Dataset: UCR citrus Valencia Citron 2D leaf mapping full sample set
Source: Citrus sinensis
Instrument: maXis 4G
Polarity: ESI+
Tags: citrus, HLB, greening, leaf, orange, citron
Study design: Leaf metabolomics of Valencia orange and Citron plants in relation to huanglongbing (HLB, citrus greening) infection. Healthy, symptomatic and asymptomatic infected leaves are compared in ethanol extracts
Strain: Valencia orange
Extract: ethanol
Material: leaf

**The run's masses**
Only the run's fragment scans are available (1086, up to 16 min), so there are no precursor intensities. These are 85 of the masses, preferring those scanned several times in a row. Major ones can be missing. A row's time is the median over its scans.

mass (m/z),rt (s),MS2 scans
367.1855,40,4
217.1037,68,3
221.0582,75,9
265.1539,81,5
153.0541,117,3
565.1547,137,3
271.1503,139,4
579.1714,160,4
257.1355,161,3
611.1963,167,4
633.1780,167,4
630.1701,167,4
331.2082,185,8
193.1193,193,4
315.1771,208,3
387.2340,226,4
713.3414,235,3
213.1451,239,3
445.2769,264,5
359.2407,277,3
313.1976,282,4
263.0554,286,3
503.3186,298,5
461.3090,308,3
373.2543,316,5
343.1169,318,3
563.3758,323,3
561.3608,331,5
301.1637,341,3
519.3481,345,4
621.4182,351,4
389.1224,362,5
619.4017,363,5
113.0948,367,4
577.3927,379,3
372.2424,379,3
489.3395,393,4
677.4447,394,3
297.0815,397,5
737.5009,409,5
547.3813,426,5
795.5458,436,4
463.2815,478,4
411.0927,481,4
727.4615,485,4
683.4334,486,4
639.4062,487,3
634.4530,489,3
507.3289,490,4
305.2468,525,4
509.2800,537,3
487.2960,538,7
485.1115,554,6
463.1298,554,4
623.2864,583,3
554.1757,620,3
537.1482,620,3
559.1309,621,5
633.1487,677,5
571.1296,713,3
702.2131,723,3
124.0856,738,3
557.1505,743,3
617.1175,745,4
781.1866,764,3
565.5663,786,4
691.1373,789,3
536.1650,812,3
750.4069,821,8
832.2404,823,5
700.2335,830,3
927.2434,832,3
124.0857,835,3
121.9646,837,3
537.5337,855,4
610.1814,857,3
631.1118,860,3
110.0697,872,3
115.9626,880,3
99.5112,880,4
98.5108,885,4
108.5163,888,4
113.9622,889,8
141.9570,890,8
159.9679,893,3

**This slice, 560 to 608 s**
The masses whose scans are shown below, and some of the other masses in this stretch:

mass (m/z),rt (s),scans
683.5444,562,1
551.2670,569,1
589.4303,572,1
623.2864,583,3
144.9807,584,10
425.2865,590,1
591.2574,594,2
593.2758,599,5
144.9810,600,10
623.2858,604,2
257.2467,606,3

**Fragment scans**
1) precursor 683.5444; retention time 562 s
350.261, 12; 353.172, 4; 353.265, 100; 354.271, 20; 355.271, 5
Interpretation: Composition C38H76NaO8+; not identified further.

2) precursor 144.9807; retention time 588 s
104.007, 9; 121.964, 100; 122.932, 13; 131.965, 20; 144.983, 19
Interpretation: Tentative composition C2H7ClO3P+. A better scan would help confirm this. Much of the strong signal is not assigned to this ion.

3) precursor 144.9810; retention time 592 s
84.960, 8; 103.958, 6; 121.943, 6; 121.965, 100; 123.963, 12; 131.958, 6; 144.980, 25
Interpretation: Likely inorganic or metal-containing ion.

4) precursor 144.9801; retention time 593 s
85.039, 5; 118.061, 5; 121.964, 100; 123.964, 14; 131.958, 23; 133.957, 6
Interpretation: Likely inorganic or metal-containing ion.

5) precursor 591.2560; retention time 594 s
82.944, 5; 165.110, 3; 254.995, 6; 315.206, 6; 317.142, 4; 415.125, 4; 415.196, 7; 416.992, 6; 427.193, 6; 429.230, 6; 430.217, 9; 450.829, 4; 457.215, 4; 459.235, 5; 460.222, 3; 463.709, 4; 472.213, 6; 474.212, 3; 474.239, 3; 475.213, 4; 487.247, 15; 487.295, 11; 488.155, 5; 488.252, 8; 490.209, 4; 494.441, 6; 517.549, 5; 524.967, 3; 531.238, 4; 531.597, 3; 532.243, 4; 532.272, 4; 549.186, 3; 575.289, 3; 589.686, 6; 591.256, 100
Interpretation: Tentative composition C32H40NaO9+.

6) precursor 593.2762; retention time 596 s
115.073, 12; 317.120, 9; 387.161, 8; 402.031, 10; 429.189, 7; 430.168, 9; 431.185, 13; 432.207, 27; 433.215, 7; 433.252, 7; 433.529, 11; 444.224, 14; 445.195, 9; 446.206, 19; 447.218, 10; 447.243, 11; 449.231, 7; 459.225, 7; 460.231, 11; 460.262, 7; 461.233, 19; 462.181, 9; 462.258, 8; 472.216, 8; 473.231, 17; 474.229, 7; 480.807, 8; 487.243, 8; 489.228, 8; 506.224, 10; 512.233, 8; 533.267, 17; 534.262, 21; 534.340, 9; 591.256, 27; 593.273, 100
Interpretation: Tentative composition C35H37N4O5+. A better scan would help confirm this.
Peak assignments: 593.273 precursor | 512.233 C34H30N3O2+ | 489.228 C31H29N4O2+ | 487.243 C31H35O5+ | 461.233 C30H29N4O+ | 460.262 C33H34NO+ | 459.225 C28H31N2O4+ | 447.243 C31H31N2O+ | 447.218 C29H27N4O+ | 446.206 C26H28N3O4+ | 444.224 C27H30N3O3+ | 433.252 C32H33O+ | 433.215 C31H29O2+ | 432.207 C29H26N3O+ | 429.189 C25H25N4O3+

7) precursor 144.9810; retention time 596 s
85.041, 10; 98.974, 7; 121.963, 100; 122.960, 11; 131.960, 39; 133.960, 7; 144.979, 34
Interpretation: Tentative composition C2H7ClO3P+. A better scan would help confirm this. Much of the strong signal is not assigned to this ion.

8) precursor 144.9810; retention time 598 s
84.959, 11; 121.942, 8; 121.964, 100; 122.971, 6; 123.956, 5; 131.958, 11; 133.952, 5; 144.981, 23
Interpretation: Likely inorganic or metal-containing ion.

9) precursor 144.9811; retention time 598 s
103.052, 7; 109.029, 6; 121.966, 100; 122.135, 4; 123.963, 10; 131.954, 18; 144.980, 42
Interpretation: Tentative composition C2H7ClO3P+. A better scan would help confirm this. Much of the strong signal is not assigned to this ion.

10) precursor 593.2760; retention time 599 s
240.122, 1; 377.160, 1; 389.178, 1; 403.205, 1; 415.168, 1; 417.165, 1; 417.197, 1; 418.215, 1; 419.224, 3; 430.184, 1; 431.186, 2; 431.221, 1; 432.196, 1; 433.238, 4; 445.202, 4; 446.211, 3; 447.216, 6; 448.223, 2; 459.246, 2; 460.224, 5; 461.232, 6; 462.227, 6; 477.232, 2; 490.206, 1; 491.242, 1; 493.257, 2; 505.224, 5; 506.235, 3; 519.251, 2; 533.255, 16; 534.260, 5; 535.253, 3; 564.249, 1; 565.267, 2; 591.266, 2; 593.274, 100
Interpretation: Tentative composition C35H37N4O5+.
Peak assignments: 593.274 precursor | 564.249 C34H34N3O5+ loss of CH3N | 533.255 C33H33N4O3+ loss of C2H4O2 | 506.235 C33H32NO4+ loss of C2H5N3O | 505.224 C31H29N4O3+ loss of C4H8O2 | 493.257 C31H33N4O2+ | 491.242 C31H31N4O2+ | 462.227 C28H32NO5+ | 461.232 C30H29N4O+ | 447.216 C29H27N4O+ | 446.211 C31H28NO2+ | 432.196 C30H26NO2+ | 431.221 C29H27N4+ | 417.197 C29H25N2O+ | 417.165 C33H21+ | 415.168 C30H23O2+ | 403.205 C30H27O+ | 377.160 C21H21N4O3+ | 240.122 C12H18NO4+

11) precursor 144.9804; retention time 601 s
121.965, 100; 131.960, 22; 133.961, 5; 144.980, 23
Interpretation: Tentative composition C2H7ClO3P+. A better scan would help confirm this. Much of the strong signal is not assigned to this ion.

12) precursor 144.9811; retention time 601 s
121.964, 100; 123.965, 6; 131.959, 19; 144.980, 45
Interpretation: Likely inorganic or metal-containing ion.

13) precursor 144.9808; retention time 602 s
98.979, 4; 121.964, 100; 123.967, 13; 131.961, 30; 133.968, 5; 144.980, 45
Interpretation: Likely inorganic or metal-containing ion.

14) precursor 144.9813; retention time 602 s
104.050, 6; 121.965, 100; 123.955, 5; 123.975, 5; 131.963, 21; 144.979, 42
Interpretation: Tentative composition C2H7ClO3P+. A better scan would help confirm this. Much of the strong signal is not assigned to this ion.

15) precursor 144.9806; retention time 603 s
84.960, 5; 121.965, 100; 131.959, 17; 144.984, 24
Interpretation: Tentative composition C2H7ClO3P+. A better scan would help confirm this. Much of the strong signal is not assigned to this ion.

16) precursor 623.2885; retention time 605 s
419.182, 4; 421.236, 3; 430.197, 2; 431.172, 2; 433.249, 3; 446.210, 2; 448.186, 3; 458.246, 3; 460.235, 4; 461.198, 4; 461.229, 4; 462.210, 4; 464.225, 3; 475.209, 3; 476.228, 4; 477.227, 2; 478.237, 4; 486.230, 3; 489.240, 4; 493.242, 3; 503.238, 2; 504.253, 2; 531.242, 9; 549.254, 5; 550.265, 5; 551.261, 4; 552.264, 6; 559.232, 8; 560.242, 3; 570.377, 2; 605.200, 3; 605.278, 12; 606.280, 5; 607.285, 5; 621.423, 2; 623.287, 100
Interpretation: Tentative composition C36H39N4O6+. A better scan would help confirm this.
Peak assignments: 623.287 precursor | 605.278 C36H37N4O5+ loss of H2O | 559.232 C34H31N4O4+ | 551.261 C33H35N4O4+ loss of C3H4O2 | 550.265 C34H36N3O4+ loss of C2H3NO2 | 504.253 C34H34NO3+ | 503.238 C31H35O6+ | 493.242 C27H33N4O5+ | 478.237 C32H32NO3+ | 477.227 C30H29N4O2+ | 460.235 C31H30N3O+ | 458.246 C33H32NO+ | 446.210 C31H28NO2+

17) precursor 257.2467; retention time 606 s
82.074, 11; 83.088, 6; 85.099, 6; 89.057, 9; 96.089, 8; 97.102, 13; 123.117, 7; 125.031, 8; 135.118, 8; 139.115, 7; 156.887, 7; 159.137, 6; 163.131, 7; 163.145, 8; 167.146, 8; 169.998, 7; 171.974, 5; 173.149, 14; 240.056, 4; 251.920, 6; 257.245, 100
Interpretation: Tentative composition C16H33O2+.

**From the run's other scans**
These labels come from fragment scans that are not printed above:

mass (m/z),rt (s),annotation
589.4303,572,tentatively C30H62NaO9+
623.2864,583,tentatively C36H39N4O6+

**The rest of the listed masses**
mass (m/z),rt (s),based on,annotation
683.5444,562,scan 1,C38H76NaO8+
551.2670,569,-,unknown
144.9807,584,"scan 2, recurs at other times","tentatively C2H7ClO3P+ (the spectrum may be mixed) (perhaps background, or a peak's tail)"
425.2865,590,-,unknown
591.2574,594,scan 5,tentatively C32H40NaO9+
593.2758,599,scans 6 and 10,tentatively C35H37N4O5+
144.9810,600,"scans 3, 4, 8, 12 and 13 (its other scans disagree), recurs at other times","probably an inorganic or metal-containing ion (perhaps background, or a peak's tail)"
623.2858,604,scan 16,tentatively C36H39N4O6+
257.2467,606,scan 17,tentatively C16H33O2+